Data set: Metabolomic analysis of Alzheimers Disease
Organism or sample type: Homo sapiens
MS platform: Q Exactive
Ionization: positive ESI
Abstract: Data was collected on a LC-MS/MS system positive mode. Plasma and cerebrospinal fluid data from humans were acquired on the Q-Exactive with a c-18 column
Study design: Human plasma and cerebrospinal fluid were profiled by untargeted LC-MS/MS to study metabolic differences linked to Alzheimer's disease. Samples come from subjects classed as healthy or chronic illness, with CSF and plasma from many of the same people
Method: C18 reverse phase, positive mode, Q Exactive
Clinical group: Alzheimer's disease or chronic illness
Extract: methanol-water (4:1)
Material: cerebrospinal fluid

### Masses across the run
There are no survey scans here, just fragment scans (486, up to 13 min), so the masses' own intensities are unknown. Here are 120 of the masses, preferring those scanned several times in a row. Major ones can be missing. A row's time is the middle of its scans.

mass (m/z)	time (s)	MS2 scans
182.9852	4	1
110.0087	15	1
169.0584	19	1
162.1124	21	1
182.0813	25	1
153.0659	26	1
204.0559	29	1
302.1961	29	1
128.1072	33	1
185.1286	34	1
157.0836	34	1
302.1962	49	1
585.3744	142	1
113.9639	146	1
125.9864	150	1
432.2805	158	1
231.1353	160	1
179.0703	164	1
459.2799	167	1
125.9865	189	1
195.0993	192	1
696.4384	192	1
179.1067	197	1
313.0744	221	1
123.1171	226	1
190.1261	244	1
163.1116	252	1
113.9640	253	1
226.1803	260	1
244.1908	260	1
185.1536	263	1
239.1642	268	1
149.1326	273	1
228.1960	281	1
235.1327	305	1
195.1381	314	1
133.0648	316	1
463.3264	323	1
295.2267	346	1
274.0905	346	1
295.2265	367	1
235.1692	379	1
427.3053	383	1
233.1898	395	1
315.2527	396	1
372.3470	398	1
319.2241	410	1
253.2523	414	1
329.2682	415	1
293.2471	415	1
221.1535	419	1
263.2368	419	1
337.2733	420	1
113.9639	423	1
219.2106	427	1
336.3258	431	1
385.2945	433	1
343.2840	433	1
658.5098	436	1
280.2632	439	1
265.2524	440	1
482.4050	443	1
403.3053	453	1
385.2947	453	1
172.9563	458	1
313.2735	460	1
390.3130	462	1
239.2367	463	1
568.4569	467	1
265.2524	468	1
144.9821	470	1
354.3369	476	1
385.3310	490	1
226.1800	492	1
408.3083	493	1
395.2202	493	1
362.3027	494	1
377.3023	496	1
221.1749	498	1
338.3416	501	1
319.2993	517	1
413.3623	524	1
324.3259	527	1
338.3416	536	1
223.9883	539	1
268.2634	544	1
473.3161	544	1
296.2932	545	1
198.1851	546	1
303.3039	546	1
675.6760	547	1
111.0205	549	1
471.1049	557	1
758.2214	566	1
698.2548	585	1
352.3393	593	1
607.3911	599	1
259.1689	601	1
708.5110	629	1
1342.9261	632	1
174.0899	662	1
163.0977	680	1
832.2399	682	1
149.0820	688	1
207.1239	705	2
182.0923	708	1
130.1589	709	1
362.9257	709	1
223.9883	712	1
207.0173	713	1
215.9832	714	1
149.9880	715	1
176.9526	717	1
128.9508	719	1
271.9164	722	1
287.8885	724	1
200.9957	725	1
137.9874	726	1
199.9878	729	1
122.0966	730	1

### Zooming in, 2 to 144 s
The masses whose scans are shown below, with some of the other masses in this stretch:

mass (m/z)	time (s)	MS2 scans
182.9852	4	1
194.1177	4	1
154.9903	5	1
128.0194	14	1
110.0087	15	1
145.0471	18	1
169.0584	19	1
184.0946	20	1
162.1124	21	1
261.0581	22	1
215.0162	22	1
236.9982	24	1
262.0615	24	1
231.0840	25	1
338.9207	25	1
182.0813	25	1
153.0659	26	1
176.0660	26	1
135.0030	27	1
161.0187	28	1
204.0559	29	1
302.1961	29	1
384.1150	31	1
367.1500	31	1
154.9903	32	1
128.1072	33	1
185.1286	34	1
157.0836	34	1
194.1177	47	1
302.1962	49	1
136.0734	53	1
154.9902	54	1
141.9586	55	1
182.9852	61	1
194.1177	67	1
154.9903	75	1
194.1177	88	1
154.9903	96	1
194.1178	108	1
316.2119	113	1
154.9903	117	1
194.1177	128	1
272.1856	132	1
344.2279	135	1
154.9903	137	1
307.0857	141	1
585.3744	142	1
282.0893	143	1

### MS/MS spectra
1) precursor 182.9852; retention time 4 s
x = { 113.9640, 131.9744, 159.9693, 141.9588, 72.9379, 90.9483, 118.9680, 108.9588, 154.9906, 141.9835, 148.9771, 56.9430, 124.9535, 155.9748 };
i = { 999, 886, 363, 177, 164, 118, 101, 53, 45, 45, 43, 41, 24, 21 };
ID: Reads as inorganic or metal-containing ion. Confidence 0.80.

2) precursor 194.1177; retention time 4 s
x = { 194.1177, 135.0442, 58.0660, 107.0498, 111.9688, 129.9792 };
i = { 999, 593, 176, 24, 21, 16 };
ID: [M]+ of C11H16NO2; best candidate, uncertain: (4-carboxyphenyl)methyl-trimethylazanium, C[N+](C)(C)Cc1ccc(C(=O)O)cc1. Confidence 0.58.
Peak formulas, by exact mass: 194.1177: C11H16NO2+ precursor; 135.0442: C8H7O2+ (loss of C3H9N); 107.0498: C7H7O+ (loss of C4H9NO); 58.0660: C3H8N+
Candidates for C11H16NO2 [M]+, with the chance of each: (4-carboxyphenyl)methyl-trimethylazanium, C[N+](C)(C)Cc1ccc(C(=O)O)cc1: 0.58; (3-carboxyphenyl)methyl-trimethylazanium, C[N+](C)(C)Cc1cccc(C(=O)O)c1: 0.06; not listed: 0.36

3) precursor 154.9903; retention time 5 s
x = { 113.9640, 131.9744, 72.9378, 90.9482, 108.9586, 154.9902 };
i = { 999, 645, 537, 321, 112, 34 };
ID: Reads as inorganic or metal-containing ion. Confidence 0.80.

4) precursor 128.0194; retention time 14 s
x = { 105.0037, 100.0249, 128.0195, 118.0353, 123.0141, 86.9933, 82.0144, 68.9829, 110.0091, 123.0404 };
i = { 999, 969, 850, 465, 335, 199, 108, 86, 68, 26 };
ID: Reads as magnesium adduct ion (MgC3H6NO3+). Confidence 0.73.

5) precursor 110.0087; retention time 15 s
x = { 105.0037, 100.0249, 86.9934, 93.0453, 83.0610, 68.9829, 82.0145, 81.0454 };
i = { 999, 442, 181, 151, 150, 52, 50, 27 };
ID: Reads as magnesium adduct ion (MgC3H4NO2+). Confidence 0.97.

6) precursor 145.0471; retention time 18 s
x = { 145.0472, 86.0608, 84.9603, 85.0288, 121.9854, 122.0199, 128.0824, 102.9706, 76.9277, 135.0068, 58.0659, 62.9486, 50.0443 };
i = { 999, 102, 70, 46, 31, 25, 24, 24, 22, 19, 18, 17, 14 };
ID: Formula: undetermined. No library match.

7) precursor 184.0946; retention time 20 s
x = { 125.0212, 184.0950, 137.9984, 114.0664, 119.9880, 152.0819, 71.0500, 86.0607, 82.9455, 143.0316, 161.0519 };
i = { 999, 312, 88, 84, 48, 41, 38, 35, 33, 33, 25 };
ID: [M+Na]+ of C7H15NO3; best candidate, uncertain: Carnitine, C[N+](C)(C)CC(O)CC(=O)O. Confidence 0.63.
Peak formulas, by exact mass: 184.0950: C7H15NNaO3+ precursor; 125.0212: C4H6NaO3+ (loss of C3H9N)
Candidates for C7H16NO3 [M+Na]+, with the chance of each: Carnitine, C[N+](C)(C)CC(O)CC(=O)O: 0.63; not listed: 0.37

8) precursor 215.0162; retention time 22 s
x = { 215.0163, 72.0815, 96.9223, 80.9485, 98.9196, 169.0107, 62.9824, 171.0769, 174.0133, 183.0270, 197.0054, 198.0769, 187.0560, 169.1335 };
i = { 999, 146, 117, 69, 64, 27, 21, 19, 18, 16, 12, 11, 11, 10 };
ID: The ion is C6H8NaO7+.

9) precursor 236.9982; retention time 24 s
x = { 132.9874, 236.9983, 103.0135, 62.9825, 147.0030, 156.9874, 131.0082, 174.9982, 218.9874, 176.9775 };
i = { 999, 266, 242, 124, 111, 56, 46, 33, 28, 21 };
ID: Candidate ion formulas, none certain: C7H10O5PS+, score 0.37; C8H10ClO4S+, score 0.13. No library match.

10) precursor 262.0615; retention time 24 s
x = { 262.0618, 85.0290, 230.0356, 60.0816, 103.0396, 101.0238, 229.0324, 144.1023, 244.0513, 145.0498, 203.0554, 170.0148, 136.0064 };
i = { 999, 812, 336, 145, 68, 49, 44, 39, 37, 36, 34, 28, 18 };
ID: Ion C8H14NaO8+, likely [M+Na]+ of C8H14O8; structure open. The selected precursor is its M+1 isotope peak. Confidence 0.87.

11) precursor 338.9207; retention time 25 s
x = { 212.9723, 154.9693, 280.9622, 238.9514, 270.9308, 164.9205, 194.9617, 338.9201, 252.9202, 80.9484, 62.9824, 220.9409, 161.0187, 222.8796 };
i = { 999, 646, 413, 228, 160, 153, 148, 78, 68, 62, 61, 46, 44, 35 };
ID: Reads as inorganic or metal-containing ion. Confidence 0.80.

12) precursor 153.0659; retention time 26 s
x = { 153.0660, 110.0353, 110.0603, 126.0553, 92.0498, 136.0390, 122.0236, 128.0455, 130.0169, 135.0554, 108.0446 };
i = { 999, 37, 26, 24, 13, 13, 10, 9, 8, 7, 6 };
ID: The ion is C7H9N2O2+. Confidence 1.00. Class: Pyridines and derivatives.
Peak formulas, by exact mass: 153.0660: C7H9N2O2+ precursor; 136.0390: C7H6NO2+ (loss of NH3); 135.0554: C7H7N2O+ (loss of H2O); 126.0553: C6H8NO2+ (loss of HCN); 122.0236: C6H4NO2+ (loss of CH5N); 110.0603: C6H8NO+ (loss of HNCO); 108.0446: C6H6NO+ (loss of CH3NO); 92.0498: C6H6N+ (loss of CH3NO2)

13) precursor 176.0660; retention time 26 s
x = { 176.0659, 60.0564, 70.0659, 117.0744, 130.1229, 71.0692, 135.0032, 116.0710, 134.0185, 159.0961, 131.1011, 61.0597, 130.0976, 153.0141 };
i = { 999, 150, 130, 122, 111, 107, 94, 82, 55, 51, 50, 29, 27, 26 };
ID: Losses from the precursor: C3H6 to 134.0185. Formula: undetermined. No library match.

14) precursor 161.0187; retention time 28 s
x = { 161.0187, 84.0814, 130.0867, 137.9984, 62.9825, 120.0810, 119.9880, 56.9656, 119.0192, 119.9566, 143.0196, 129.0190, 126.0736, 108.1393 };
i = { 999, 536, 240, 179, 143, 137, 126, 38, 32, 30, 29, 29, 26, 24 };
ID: Formula: undetermined. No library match.

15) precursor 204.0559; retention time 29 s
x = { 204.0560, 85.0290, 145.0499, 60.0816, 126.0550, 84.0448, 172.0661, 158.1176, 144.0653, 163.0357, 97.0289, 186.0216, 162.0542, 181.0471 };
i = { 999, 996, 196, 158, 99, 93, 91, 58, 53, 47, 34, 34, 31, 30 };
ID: Low-mass fragments fit 126.0550 C6H8NO2+, 85.0290 C4H5O2+, 84.0448 C4H6NO+. Formula: undetermined. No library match.

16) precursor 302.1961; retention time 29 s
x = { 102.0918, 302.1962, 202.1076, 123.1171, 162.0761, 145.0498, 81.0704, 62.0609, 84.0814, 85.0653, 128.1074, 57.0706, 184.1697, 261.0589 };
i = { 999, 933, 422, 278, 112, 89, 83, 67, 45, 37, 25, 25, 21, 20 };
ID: [M+H]+ of C15H27NO5; a weak lead is CC1(C)CC(OC(=O)CCC(=O)O)CC(C)(C)N1CCO or something close to it. Confidence 0.51.
Peak formulas, by exact mass: 302.1962: C15H28NO5+ precursor; 202.1076: C9H16NO4+; 162.0761: C6H12NO4+; 145.0498: C6H9O4+; 123.1171: C9H15+; 102.0918: C5H12NO+; 84.0814: C5H10N+; 81.0704: C6H9+; 62.0609: C2H8NO+

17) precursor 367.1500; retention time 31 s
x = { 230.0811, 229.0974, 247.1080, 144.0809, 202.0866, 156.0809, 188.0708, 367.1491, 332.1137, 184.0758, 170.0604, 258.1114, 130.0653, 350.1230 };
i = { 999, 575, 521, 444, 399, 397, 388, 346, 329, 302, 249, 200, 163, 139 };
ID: Losses from the precursor: H2O + NH3 to 332.1137. Low-mass fragments fit 156.0809 C11H10N+, 144.0809 C10H10N+, 130.0653 C9H8N+. Formula: undetermined. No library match.

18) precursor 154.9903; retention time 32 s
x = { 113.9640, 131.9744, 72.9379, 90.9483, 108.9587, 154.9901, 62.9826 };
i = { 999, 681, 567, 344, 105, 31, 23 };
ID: Reads as inorganic or metal-containing ion. Confidence 0.80.

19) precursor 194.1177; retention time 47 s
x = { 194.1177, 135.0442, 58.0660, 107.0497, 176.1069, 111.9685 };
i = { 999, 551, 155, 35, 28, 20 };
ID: [M]+ of C11H16NO2; best candidate, uncertain: (4-carboxyphenyl)methyl-trimethylazanium, C[N+](C)(C)Cc1ccc(C(=O)O)cc1. Confidence 0.58.
Peak formulas, by exact mass: 194.1177: C11H16NO2+ precursor; 176.1069: C11H14NO+ (loss of H2O); 135.0442: C8H7O2+ (loss of C3H9N); 107.0497: C7H7O+ (loss of C4H9NO); 58.0660: C3H8N+
Candidates for C11H16NO2 [M]+, with the chance of each: (4-carboxyphenyl)methyl-trimethylazanium, C[N+](C)(C)Cc1ccc(C(=O)O)cc1: 0.58; (3-carboxyphenyl)methyl-trimethylazanium, C[N+](C)(C)Cc1cccc(C(=O)O)c1: 0.06; not listed: 0.36

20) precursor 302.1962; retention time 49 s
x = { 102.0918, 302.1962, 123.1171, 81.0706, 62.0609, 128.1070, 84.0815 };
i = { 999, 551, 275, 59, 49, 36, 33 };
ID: [M+H]+ of C15H27NO5; best candidate, uncertain: CC1(C)CC(OC(=O)CCC(=O)O)CC(C)(C)N1CCO. Confidence 0.65.
Peak formulas, by exact mass: 302.1962: C15H28NO5+ precursor; 123.1171: C9H15+; 102.0918: C5H12NO+; 81.0706: C6H9+; 62.0609: C2H8NO+
Candidates for C15H27NO5 [M+H]+, with the chance of each: CC1(C)CC(OC(=O)CCC(=O)O)CC(C)(C)N1CCO: 0.65; CC1(C)CC(O)CC(C)(C)N1CCOC(=O)CCC(=O)O: 0.05; CCON1C(C)(C)CC(OC(=O)CCC(=O)O)CC1(C)C: 0.04; CC(O)N1C(C)(C)CC(OC(=O)CCC(=O)O)CC1(C)C: 0.03; not listed: 0.23

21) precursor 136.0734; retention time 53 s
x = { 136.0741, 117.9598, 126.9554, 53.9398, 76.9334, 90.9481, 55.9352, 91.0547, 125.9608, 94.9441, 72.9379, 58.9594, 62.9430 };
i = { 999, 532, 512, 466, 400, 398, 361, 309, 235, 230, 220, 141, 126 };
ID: Reads as inorganic or metal-containing ion. Confidence 0.80.

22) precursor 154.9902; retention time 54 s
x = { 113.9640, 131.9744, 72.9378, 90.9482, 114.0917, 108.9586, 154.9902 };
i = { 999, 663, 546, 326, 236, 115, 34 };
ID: Reads as inorganic or metal-containing ion. Confidence 0.80.

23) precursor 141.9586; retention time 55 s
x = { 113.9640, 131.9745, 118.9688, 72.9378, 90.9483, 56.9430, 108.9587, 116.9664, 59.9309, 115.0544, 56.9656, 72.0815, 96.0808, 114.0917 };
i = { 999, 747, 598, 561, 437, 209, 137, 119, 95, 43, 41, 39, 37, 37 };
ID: Reads as inorganic or metal-containing ion. Confidence 0.80.

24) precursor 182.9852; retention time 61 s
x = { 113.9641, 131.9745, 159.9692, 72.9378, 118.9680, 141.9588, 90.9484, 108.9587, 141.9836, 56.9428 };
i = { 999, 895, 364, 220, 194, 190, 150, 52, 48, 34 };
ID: Reads as inorganic or metal-containing ion. Confidence 0.80.

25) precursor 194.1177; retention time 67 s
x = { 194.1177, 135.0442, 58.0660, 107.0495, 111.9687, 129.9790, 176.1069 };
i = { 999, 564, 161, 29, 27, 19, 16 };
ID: [M]+ of C11H16NO2; best candidate, uncertain: (4-carboxyphenyl)methyl-trimethylazanium, C[N+](C)(C)Cc1ccc(C(=O)O)cc1. Confidence 0.58.
Peak formulas, by exact mass: 194.1177: C11H16NO2+ precursor; 135.0442: C8H7O2+ (loss of C3H9N); 107.0495: C7H7O+ (loss of C4H9NO); 58.0660: C3H8N+
Candidates for C11H16NO2 [M]+, with the chance of each: (4-carboxyphenyl)methyl-trimethylazanium, C[N+](C)(C)Cc1ccc(C(=O)O)cc1: 0.58; (3-carboxyphenyl)methyl-trimethylazanium, C[N+](C)(C)Cc1cccc(C(=O)O)c1: 0.06; not listed: 0.36

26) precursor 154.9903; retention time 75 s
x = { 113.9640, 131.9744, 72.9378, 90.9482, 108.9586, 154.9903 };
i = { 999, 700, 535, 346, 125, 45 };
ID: Reads as inorganic or metal-containing ion. Confidence 0.80.

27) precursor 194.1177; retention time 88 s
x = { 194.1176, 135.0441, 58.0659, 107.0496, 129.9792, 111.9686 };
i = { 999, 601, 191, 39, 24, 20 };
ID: [M]+ of C11H16NO2; best candidate, uncertain: (4-carboxyphenyl)methyl-trimethylazanium, C[N+](C)(C)Cc1ccc(C(=O)O)cc1. Confidence 0.58.
Peak formulas, by exact mass: 194.1176: C11H16NO2+ precursor; 135.0441: C8H7O2+ (loss of C3H9N); 107.0496: C7H7O+ (loss of C4H9NO); 58.0659: C3H8N+
Candidates for C11H16NO2 [M]+, with the chance of each: (4-carboxyphenyl)methyl-trimethylazanium, C[N+](C)(C)Cc1ccc(C(=O)O)cc1: 0.58; (3-carboxyphenyl)methyl-trimethylazanium, C[N+](C)(C)Cc1cccc(C(=O)O)c1: 0.06; not listed: 0.36

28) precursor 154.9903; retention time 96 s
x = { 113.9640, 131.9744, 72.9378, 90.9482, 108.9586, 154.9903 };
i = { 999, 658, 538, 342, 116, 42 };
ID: Reads as inorganic or metal-containing ion. Confidence 0.80.

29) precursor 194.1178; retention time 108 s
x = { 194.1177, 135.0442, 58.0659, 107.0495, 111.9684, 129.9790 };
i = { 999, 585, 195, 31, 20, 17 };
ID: [M]+ of C11H16NO2; best candidate, uncertain: (4-carboxyphenyl)methyl-trimethylazanium, C[N+](C)(C)Cc1ccc(C(=O)O)cc1. Confidence 0.58.
Peak formulas, by exact mass: 194.1177: C11H16NO2+ precursor; 135.0442: C8H7O2+ (loss of C3H9N); 107.0495: C7H7O+ (loss of C4H9NO); 58.0659: C3H8N+
Candidates for C11H16NO2 [M]+, with the chance of each: (4-carboxyphenyl)methyl-trimethylazanium, C[N+](C)(C)Cc1ccc(C(=O)O)cc1: 0.58; (3-carboxyphenyl)methyl-trimethylazanium, C[N+](C)(C)Cc1cccc(C(=O)O)c1: 0.06; not listed: 0.36

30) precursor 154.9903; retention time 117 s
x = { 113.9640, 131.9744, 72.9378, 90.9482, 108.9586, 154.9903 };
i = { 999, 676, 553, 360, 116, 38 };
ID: Reads as inorganic or metal-containing ion. Confidence 0.80.

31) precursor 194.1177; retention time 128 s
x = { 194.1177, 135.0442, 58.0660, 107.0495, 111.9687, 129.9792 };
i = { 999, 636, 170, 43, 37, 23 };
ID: [M]+ of C11H16NO2; best candidate, uncertain: (4-carboxyphenyl)methyl-trimethylazanium, C[N+](C)(C)Cc1ccc(C(=O)O)cc1. Confidence 0.58.
Peak formulas, by exact mass: 194.1177: C11H16NO2+ precursor; 135.0442: C8H7O2+ (loss of C3H9N); 107.0495: C7H7O+ (loss of C4H9NO); 58.0660: C3H8N+
Candidates for C11H16NO2 [M]+, with the chance of each: (4-carboxyphenyl)methyl-trimethylazanium, C[N+](C)(C)Cc1ccc(C(=O)O)cc1: 0.58; (3-carboxyphenyl)methyl-trimethylazanium, C[N+](C)(C)Cc1cccc(C(=O)O)c1: 0.06; not listed: 0.36

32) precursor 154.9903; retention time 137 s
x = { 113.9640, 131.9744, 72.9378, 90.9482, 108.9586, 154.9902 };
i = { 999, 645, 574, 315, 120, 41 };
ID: Reads as inorganic or metal-containing ion. Confidence 0.80.

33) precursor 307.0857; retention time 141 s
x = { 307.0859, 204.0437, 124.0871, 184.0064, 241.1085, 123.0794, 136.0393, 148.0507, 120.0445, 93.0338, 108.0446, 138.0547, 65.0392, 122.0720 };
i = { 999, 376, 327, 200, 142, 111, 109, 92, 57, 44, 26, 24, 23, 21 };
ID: [M+H]+ of C13H14N4O3S, probably Cc1cc(C)nc(NS(=O)(=O)c2ccc(NC=O)cc2)n1. Confidence 0.73.
Peak formulas, by exact mass: 307.0859: C13H15N4O3S+ precursor; 241.1085: C13H13N4O+ (loss of H2O2S); 184.0064: C7H6NO3S+; 148.0507: C7H6N3O+; 138.0547: C7H8NO2+; 136.0393: C7H6NO2+; 124.0871: C6H10N3+; 123.0794: C6H9N3+•; 122.0720: C6H8N3+; 120.0445: C7H6NO+; 108.0446: C6H6NO+; 93.0338: C6H5O+; 65.0392: C5H5+
Candidates for C13H14N4O3S [M+H]+, with the chance of each: Cc1cc(C)nc(NS(=O)(=O)c2ccc(NC=O)cc2)n1: 0.73; not listed: 0.27

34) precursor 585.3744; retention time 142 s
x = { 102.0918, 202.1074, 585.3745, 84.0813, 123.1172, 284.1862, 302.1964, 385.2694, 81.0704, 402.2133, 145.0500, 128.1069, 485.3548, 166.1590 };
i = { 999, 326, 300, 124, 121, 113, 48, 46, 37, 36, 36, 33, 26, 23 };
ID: Best ion formula, uncertain: C30H53N2O9+. Confidence 0.69.
Peak formulas, by exact mass: 585.3745: C30H53N2O9+ precursor; 302.1964: C15H28NO5+; 284.1862: C15H26NO4+; 202.1074: C9H16NO4+; 123.1172: C9H15+; 102.0918: C5H12NO+; 84.0813: C5H10N+
Candidates for C30H52N2O9 [M+H]+, with the chance of each: CC1(C)CC(OC(=O)CCC(=O)OC2CC(C)(C)N(CCOC(=O)CCC(=O)O)C(C)(C)C2)CC(C)(C)N1CCO (in silico): 0.10; not listed: 0.90

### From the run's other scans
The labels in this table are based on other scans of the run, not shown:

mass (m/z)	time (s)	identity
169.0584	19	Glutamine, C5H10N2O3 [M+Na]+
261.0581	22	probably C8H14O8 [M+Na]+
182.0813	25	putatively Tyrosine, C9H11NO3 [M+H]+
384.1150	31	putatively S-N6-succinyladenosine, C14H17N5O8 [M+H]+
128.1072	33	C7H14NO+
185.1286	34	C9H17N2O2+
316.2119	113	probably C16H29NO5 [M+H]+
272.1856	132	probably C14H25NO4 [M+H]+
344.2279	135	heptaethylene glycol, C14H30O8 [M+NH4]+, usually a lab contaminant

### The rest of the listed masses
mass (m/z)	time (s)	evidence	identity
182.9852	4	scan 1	probably an inorganic or metal-containing ion
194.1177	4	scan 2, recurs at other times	tentatively (4-carboxyphenyl)methyl-trimethylazanium, C11H16NO2 [M]+, usually a lab contaminant (perhaps background, or a peak's tail)
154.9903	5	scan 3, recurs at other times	probably an inorganic or metal-containing ion (perhaps background, or a peak's tail)
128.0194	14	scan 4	probably a magnesium adduct ion
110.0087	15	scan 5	probably a magnesium adduct ion
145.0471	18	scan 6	unassigned
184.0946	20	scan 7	tentatively Carnitine, C7H15NO3 [M+Na]+
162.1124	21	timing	probably [M+H]+ of the molecule that gives 184.0946 (tentatively Carnitine)
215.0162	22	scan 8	probably C6H8NaO7+
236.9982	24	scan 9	unassigned
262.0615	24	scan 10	perhaps an isotope peak of C8H14NaO8+
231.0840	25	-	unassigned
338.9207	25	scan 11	probably an inorganic or metal-containing ion
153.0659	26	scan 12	C7H9N2O2+
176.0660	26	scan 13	unassigned
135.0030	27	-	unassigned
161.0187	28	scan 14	unassigned
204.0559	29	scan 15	unassigned
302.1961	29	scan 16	tentatively CC1(C)CC(OC(=O)CCC(=O)O)CC(C)(C)N1CCO or an isomer, C15H27NO5 [M+H]+, usually a lab contaminant
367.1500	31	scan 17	unassigned
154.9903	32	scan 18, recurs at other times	probably an inorganic or metal-containing ion (perhaps background, or a peak's tail)
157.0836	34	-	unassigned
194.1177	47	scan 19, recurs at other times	tentatively (4-carboxyphenyl)methyl-trimethylazanium, C11H16NO2 [M]+, usually a lab contaminant (perhaps background, or a peak's tail)
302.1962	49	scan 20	tentatively CC1(C)CC(OC(=O)CCC(=O)O)CC(C)(C)N1CCO, C15H27NO5 [M+H]+, usually a lab contaminant
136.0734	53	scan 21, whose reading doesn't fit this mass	unassigned
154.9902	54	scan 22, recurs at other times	probably an inorganic or metal-containing ion (perhaps background, or a peak's tail)
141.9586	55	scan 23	probably an inorganic or metal-containing ion
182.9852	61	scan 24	probably an inorganic or metal-containing ion
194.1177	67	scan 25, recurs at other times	tentatively (4-carboxyphenyl)methyl-trimethylazanium, C11H16NO2 [M]+, usually a lab contaminant (perhaps background, or a peak's tail)
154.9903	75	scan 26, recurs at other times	probably an inorganic or metal-containing ion (perhaps background, or a peak's tail)
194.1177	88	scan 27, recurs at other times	tentatively (4-carboxyphenyl)methyl-trimethylazanium, C11H16NO2 [M]+, usually a lab contaminant (perhaps background, or a peak's tail)
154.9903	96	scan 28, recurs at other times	probably an inorganic or metal-containing ion (perhaps background, or a peak's tail)
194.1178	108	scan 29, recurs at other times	tentatively (4-carboxyphenyl)methyl-trimethylazanium, C11H16NO2 [M]+, usually a lab contaminant (perhaps background, or a peak's tail)
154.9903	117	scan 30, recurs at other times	probably an inorganic or metal-containing ion (perhaps background, or a peak's tail)
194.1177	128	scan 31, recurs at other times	tentatively (4-carboxyphenyl)methyl-trimethylazanium, C11H16NO2 [M]+, usually a lab contaminant (perhaps background, or a peak's tail)
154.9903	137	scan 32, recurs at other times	probably an inorganic or metal-containing ion (perhaps background, or a peak's tail)
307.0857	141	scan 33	likely Cc1cc(C)nc(NS(=O)(=O)c2ccc(NC=O)cc2)n1, C13H14N4O3S [M+H]+
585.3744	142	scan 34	tentatively C30H53N2O9+
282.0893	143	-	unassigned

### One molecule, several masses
- At 20 s, 2 masses probably come from one molecule, tentatively Carnitine (C7H15NO3): 184.0946 [M+Na]+ and 162.1124 [M+H]+.